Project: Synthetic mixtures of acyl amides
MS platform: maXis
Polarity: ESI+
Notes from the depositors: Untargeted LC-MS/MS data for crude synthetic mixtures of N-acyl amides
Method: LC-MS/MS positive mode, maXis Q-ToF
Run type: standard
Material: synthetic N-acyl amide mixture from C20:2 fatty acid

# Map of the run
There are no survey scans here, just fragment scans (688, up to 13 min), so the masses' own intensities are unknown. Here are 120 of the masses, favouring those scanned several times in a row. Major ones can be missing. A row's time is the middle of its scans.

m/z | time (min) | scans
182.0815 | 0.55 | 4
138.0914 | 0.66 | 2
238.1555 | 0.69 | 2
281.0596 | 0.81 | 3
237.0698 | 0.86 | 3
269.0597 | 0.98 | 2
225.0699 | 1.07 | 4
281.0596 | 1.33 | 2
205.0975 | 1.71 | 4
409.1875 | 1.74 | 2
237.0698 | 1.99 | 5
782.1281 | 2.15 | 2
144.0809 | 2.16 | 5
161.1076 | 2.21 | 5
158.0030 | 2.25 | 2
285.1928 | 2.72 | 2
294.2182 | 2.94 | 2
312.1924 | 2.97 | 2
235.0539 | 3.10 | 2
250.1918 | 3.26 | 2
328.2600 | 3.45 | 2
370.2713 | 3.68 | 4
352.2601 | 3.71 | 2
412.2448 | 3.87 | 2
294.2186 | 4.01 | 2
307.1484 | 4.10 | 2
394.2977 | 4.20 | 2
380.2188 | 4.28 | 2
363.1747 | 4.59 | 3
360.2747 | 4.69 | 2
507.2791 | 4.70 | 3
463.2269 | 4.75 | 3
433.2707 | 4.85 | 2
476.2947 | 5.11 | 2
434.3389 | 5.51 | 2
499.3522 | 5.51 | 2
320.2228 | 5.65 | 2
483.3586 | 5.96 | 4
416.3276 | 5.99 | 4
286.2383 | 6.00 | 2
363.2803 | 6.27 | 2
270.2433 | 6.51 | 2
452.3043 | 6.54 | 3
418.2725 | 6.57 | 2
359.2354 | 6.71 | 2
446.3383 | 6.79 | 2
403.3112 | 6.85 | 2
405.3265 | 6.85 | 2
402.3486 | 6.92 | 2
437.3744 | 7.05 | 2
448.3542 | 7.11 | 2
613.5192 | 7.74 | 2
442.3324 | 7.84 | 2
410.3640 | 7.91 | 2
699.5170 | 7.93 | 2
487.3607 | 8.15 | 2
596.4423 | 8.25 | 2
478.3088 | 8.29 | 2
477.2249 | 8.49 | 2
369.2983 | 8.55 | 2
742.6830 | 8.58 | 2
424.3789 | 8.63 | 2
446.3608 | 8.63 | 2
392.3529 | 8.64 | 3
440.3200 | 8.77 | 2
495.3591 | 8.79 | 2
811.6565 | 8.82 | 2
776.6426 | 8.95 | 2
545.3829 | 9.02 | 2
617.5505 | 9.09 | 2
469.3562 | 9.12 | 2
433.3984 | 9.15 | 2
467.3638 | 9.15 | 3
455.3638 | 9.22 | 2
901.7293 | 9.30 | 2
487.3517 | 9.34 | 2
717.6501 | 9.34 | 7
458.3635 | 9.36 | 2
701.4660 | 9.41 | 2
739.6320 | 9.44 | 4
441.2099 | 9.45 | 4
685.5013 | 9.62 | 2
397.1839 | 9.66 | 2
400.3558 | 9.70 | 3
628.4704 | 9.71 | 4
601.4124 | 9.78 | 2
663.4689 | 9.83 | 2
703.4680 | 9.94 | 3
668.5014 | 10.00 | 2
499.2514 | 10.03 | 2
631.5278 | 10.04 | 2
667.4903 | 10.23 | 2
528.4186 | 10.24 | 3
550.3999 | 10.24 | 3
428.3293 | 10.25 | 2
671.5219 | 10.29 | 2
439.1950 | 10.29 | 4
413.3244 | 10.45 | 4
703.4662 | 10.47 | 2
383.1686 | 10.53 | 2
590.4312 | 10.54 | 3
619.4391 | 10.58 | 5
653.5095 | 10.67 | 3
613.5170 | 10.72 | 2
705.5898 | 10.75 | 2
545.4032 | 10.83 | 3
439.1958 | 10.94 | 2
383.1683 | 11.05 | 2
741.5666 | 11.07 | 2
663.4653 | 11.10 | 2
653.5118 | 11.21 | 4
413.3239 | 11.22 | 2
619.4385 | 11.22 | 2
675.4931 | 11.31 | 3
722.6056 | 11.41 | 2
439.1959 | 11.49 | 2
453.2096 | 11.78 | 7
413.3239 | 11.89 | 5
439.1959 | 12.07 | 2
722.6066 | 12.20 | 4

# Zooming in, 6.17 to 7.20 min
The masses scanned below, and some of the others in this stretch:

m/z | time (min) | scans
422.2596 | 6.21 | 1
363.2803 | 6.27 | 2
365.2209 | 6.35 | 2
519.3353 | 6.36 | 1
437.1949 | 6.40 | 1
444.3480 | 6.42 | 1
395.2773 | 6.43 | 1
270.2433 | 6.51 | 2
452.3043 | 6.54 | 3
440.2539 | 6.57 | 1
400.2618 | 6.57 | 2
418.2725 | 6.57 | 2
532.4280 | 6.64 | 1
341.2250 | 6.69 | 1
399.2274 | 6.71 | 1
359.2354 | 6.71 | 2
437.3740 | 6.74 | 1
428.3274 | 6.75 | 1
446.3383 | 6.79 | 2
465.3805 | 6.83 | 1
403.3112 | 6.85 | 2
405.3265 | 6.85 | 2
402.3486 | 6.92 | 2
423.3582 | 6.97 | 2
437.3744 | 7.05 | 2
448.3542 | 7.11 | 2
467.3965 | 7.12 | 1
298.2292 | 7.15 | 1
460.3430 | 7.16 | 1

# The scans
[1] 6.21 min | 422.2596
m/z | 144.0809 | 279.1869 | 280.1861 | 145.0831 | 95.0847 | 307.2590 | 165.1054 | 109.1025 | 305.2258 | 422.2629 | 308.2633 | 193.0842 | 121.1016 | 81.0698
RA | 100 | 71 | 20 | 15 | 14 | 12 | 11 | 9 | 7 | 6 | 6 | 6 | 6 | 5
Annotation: Ion formula probably C29H32N3+.

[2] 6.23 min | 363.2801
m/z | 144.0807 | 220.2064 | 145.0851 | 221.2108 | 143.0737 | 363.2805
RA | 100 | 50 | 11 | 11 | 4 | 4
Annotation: Ranked ion formulas (unconfirmed): C25H35N2+ 0.86. If right, neutral C25H34N2, [M+H]+.

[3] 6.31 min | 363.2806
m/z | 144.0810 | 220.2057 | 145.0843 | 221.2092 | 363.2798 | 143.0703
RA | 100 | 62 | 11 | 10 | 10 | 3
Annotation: Ranked ion formulas (unconfirmed): C25H35N2+ 0.43.

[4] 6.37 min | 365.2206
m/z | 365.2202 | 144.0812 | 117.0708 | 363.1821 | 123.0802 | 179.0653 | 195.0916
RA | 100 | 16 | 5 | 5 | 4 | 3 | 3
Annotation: Small ions: 123.0802 C8H11O+.

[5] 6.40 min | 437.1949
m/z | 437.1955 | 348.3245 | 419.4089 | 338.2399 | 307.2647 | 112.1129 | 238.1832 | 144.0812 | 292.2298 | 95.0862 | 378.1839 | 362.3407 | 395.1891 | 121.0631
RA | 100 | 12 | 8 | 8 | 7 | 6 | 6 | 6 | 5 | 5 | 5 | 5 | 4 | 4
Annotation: Ion formula probably C24H30NaO6+. Another ion of the same compound would help confirm this.

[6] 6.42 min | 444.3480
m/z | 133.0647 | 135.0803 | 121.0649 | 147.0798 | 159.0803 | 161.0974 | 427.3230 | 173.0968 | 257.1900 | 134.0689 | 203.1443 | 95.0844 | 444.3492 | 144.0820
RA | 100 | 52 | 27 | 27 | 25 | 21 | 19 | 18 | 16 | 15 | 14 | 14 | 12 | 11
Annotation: The ion is C28H46NO3+. (p = 0.98).
Peak formulas, by exact mass:
- m/z 121.0649 C8H9O+
- m/z 133.0647 C9H9O+
- m/z 135.0803 C9H11O+
- m/z 147.0798 C10H11O+
- m/z 159.0803 C11H11O+
- m/z 173.0968 C12H13O+
- m/z 257.1900 C18H25O+
- m/z 444.3492 precursor

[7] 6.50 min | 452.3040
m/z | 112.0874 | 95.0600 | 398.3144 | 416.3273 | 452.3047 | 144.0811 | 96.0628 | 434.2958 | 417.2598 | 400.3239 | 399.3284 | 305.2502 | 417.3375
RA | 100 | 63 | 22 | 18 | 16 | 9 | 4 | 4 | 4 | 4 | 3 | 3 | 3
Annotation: Mass differences fit HCl to 416.3273. Small ions: 112.0874 C5H10N3+, 95.0600 C5H7N2+.

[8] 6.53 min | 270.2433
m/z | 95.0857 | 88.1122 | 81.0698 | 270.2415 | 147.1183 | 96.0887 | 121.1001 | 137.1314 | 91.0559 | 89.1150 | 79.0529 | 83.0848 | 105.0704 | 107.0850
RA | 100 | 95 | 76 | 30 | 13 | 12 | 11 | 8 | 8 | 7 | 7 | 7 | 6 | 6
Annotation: The ion is C16H32NO2+. (p = 0.99).
Peak formulas, by exact mass:
- m/z 81.0698 C6H9+
- m/z 83.0848 C6H11+
- m/z 88.1122 C5H14N+
- m/z 95.0857 C7H11+
- m/z 105.0704 C8H9+
- m/z 107.0850 C8H11+
- m/z 270.2415 precursor

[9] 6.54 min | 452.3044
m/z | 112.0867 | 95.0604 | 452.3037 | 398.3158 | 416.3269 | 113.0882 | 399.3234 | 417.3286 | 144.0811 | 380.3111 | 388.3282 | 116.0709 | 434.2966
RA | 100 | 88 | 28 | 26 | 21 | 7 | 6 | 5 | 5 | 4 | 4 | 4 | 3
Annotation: Ranked ion formulas (unconfirmed): C24H43N3O3P+ 0.20. Mass differences fit HCl to 416.3269. Small ions: 112.0867 C5H10N3+, 95.0604 C5H7N2+.

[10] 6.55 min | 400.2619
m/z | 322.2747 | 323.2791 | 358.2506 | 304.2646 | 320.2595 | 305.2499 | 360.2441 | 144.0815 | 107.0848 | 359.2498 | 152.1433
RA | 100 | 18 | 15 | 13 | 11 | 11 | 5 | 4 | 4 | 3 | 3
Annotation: Ranked ion formulas (unconfirmed): C21H39NO4P+ 0.55. Assuming C21H39NO4P+: assigned ions: 358.2506 C19H37NO3P+, 304.2646 C20H34NO+. Mass differences fit C2H2O to 358.2506.

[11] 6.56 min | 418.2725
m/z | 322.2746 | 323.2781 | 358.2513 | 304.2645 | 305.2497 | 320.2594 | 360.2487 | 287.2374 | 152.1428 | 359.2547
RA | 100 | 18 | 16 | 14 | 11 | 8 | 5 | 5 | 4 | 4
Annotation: Ion formula probably C23H41KNO3+. Another ion of the same compound would help confirm this. (p = 0.54).
Peak formulas, by exact mass:
- m/z 287.2374 C20H31O+
- m/z 304.2645 C20H34NO+
- m/z 320.2594 C20H34NO2+ (loss of C3H7KO)
- m/z 322.2746 C20H36NO2+ (loss of C3H5KO)
- m/z 358.2513 C21H37KNO+ (loss of C2H4O2)

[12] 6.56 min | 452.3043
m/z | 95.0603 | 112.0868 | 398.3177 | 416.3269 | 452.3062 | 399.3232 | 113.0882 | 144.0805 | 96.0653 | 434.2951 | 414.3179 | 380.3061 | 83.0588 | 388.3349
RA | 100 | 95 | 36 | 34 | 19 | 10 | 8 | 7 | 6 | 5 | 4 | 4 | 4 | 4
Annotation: Ranked ion formulas (unconfirmed): C25H43ClN3O2+ 0.17. Mass differences fit HCl to 416.3269. Small ions: 112.0868 C5H10N3+, 95.0603 C5H7N2+.

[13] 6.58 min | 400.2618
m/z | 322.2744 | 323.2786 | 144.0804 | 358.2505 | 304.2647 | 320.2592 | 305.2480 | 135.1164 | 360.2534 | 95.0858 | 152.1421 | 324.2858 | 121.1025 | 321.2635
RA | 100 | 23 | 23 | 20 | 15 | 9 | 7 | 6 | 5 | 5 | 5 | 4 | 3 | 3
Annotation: Ranked ion formulas (unconfirmed): C21H39NO4P+ 0.75. Assuming C21H39NO4P+: fragments: 358.2505 C19H37NO3P+, 304.2647 C20H34NO+, 135.1164 C10H15+, 95.0858 C7H11+. Mass differences fit C2H2O to 358.2505.

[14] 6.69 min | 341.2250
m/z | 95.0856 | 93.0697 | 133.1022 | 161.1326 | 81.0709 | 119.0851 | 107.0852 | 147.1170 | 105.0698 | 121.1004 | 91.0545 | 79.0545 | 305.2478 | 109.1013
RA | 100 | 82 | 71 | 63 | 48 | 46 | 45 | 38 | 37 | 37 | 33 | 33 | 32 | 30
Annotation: Mass differences fit HCl to 305.2478. Small ions: 161.1326 C12H17+, 147.1170 C11H15+, 109.1013 C8H13+, 107.0852 C8H11+, 105.0698 C8H9+, 95.0856 C7H11+, 93.0697 C7H9+, 91.0545 C7H7+, 79.0545 C6H7+. Possible markers: 91.0545 (benzyl or tropylium).

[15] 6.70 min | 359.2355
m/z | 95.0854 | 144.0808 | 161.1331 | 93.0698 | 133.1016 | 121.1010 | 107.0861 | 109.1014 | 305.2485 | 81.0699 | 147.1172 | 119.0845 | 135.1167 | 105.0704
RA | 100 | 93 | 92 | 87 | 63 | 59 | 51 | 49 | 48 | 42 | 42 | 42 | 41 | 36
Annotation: Small ions: 161.1331 C12H17+, 147.1172 C11H15+, 135.1167 C10H15+, 133.1016 C10H13+, 121.1010 C9H13+, 109.1014 C8H13+, 107.0861 C8H11+, 105.0704 C8H9+, 95.0854 C7H11+, 93.0698 C7H9+, 81.0699 C6H9+.

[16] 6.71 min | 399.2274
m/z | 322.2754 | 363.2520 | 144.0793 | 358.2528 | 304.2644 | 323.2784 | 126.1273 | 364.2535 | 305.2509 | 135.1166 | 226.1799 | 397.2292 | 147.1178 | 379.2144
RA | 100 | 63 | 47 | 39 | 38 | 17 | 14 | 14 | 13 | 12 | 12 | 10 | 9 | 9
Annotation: Small ions: 135.1166 C10H15+, 126.1273 C8H16N+.

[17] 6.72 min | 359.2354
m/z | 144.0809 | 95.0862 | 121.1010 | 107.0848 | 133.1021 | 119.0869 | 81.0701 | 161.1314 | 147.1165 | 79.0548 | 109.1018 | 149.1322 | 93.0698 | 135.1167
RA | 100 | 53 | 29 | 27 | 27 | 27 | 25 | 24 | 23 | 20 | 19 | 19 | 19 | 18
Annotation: Small ions: 149.1322 C11H17+, 147.1165 C11H15+, 135.1167 C10H15+, 121.1010 C9H13+, 93.0698 C7H9+, 81.0701 C6H9+, 79.0548 C6H7+.

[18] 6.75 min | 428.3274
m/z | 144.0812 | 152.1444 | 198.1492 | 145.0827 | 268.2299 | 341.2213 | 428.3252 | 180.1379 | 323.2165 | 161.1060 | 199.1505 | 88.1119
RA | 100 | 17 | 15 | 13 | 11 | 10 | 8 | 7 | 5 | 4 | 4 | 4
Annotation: Ion formula probably C26H42N3O2+. Another ion of the same compound would help confirm this. (p = 0.88).
Peak formulas, by exact mass:
- m/z 152.1444 C10H18N+
- m/z 180.1379 C11H18NO+
- m/z 198.1492 C11H20NO2+
- m/z 428.3252 precursor

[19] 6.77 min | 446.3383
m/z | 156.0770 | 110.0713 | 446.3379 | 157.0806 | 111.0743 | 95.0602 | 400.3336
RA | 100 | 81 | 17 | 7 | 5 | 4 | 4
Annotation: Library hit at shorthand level: *NC(Cc1ncc[nH]1)C(=O)O with * = one 20:2 acyl chain | C26H43N3O3 | [M+H]+.
Peak formulas, by exact mass:
- m/z 95.0602 C5H7N2+
- m/z 110.0713 C5H8N3+
- m/z 156.0770 C6H10N3O2+
- m/z 400.3336 C25H42N3O+ (loss of CH2O2)
- m/z 446.3379 precursor

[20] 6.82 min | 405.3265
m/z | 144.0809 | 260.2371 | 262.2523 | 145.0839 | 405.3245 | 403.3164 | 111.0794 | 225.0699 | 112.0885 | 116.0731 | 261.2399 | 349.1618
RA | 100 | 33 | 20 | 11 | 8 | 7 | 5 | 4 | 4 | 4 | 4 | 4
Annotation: Ion formula probably C28H41N2+. (p = 0.62).
Peak formulas, by exact mass:
- m/z 260.2371 C18H30N+
- m/z 262.2523 C18H32N+
- m/z 405.3245 precursor

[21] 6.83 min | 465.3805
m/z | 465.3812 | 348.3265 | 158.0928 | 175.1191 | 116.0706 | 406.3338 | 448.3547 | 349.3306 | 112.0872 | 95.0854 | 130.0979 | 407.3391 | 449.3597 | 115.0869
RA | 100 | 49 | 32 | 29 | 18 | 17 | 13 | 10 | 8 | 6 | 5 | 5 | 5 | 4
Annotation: [M+H]+ of FA 20:2 amide of arginine, C26H48N4O3; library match, given at the level the spectrum supports.
Peak formulas, by exact mass:
- m/z 95.0854 C7H11+
- m/z 112.0872 C5H10N3+
- m/z 115.0869 C5H11N2O+
- m/z 116.0706 C5H10NO2+
- m/z 130.0979 C5H12N3O+
- m/z 158.0928 C6H12N3O2+
- m/z 175.1191 C6H15N4O2+
- m/z 348.3265 C23H42NO+
- m/z 448.3547 C26H46N3O3+ (loss of NH3)
- m/z 465.3812 precursor

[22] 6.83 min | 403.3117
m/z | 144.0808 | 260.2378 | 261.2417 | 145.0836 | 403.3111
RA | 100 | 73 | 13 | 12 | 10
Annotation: Ion formula probably C28H39N2+. This scan alone may not settle the call. (p = 0.69).
Peak formulas, by exact mass:
- m/z 260.2378 C18H30N+
- m/z 403.3111 precursor

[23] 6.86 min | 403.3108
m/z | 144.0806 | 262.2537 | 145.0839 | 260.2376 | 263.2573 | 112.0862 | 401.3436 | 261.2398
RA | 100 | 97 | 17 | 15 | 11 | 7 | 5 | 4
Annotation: Ion formula probably C28H39N2+. (p = 0.70). Likely class: Indoles and derivatives.
Peak formulas, by exact mass:
- m/z 260.2376 C18H30N+
- m/z 262.2537 C18H32N+

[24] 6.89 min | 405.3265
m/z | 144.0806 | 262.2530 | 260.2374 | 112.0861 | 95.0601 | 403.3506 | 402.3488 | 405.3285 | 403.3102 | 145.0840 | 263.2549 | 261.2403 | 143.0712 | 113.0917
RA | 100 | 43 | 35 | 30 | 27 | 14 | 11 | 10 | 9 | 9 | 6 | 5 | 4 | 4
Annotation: Ion formula probably C28H41N2+. (p = 0.62).
Peak formulas, by exact mass:
- m/z 95.0601 C5H7N2+
- m/z 260.2374 C18H30N+
- m/z 262.2530 C18H32N+
- m/z 405.3285 precursor

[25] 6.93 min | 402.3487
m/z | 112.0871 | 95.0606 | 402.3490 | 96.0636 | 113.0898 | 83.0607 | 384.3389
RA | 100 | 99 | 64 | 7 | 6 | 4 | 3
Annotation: C25H44N3O+; most likely C25H43N3O as [M+H]+. No structure assigned. (p = 0.99).
Peak formulas, by exact mass:
- m/z 83.0607 C4H7N2+
- m/z 95.0606 C5H7N2+
- m/z 112.0871 C5H10N3+
- m/z 402.3490 precursor
Ranked candidates for C25H43N3O [M+H]+:
- CCCCCC=CCC=CCCCCCCCCCC(=O)NCCc1ncc[nH]1 (0.26)
- something else (0.74)

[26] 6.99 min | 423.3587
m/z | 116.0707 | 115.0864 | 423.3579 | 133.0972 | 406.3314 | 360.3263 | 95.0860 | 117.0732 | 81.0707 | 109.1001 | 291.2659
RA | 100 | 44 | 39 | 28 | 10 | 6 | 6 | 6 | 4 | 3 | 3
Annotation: C25H47N2O3+; most likely C25H46N2O3 as [M+H]+. No structure assigned. (p = 0.99). Likely class: Carboxylic acids and derivatives.
Peak formulas, by exact mass:
- m/z 81.0707 C6H9+
- m/z 95.0860 C7H11+
- m/z 115.0864 C5H11N2O+
- m/z 116.0707 C5H10NO2+
- m/z 133.0972 C5H13N2O2+
- m/z 360.3263 C24H42NO+ (loss of CH5NO2)
- m/z 406.3314 C25H44NO3+ (loss of NH3)
- m/z 423.3579 precursor

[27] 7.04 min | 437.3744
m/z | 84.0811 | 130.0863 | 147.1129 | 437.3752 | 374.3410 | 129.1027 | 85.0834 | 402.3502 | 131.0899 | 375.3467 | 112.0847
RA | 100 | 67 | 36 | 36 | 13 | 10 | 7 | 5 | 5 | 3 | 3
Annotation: C26H49N2O3+; most likely C26H48N2O3 as [M+H]+. No structure assigned. (p = 0.99).
Peak formulas, by exact mass:
- m/z 84.0811 C5H10N+
- m/z 129.1027 C6H13N2O+
- m/z 130.0863 C6H12NO2+
- m/z 147.1129 C6H15N2O2+
- m/z 374.3410 C25H44NO+ (loss of CH5NO2)
- m/z 437.3752 precursor

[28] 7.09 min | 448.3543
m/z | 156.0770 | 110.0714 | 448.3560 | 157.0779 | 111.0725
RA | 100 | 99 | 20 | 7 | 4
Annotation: C26H45N3O3, seen as [M+H]+: *NC(Cc1ncc[nH]1)C(=O)O with * = one 20:1 acyl chain.
Peak formulas, by exact mass:
- m/z 110.0714 C5H8N3+
- m/z 156.0770 C6H10N3O2+
- m/z 448.3560 precursor

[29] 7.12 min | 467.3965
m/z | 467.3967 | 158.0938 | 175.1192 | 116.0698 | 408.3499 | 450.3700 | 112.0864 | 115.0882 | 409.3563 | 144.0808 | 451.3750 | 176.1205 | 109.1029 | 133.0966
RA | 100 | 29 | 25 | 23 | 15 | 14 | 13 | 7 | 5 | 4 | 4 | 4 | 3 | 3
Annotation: C26H51N4O3+; most likely C26H50N4O3 as [M+H]+. No structure assigned. (p = 0.96). Likely class: Carboxylic acids and derivatives.
Peak formulas, by exact mass:
- m/z 112.0864 C5H10N3+
- m/z 116.0698 C5H10NO2+
- m/z 133.0966 C5H13N2O2+
- m/z 175.1192 C6H15N4O2+
- m/z 450.3700 C26H48N3O3+ (loss of NH3)
- m/z 467.3967 precursor

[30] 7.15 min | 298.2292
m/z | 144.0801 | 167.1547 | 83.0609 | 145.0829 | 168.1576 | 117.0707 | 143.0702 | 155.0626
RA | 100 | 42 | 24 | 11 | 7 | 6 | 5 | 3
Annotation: Small ions: 167.1547 C10H19N2+, 83.0609 C4H7N2+.

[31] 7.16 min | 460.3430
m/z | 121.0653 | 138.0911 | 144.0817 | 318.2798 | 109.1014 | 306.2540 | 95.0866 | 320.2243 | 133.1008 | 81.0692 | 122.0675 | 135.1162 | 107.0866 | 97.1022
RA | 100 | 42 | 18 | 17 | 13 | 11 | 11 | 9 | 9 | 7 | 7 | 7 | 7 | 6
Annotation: The ion is C28H46NO4+. (p = 0.95).
Peak formulas, by exact mass:
- m/z 81.0692 C6H9+
- m/z 95.0866 C7H11+
- m/z 97.1022 C7H13+
- m/z 107.0866 C8H11+
- m/z 109.1014 C8H13+
- m/z 121.0653 C8H9O+
- m/z 133.1008 C10H13+
- m/z 135.1162 C10H15+
- m/z 138.0911 C8H12NO+
- m/z 318.2798 C21H36NO+

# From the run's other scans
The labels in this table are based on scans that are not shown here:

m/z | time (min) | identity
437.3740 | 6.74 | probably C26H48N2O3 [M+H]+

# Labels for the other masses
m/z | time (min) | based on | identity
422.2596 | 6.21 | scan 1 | tentatively C29H32N3+
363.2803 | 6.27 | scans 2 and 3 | unlabelled
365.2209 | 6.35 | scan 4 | unlabelled
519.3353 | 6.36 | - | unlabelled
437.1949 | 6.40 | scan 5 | tentatively C24H30NaO6+
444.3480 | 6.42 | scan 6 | C28H46NO3+
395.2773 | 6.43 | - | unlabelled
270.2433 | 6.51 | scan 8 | C16H32NO2+
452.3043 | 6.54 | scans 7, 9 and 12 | unlabelled
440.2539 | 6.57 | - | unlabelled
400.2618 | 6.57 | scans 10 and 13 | unlabelled
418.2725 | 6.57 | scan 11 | tentatively C23H41KNO3+
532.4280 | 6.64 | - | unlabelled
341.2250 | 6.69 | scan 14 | unlabelled
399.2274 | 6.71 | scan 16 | unlabelled
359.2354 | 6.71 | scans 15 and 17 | unlabelled
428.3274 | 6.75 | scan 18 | tentatively C26H42N3O2+
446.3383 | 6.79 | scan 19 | probably C26H43N3O3 [M+H]+
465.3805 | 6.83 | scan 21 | putatively FA 20:2 amide of arginine, C26H48N4O3 [M+H]+
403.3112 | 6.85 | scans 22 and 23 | tentatively C28H39N2+
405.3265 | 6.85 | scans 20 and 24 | tentatively C28H41N2+
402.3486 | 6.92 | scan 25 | probably C25H43N3O [M+H]+
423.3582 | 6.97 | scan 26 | probably C25H46N2O3 [M+H]+
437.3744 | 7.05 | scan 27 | probably C26H48N2O3 [M+H]+
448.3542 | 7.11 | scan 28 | probably C26H45N3O3 [M+H]+
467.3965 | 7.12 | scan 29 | probably C26H50N4O3 [M+H]+
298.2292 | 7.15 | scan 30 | unlabelled
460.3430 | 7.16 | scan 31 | C28H46NO4+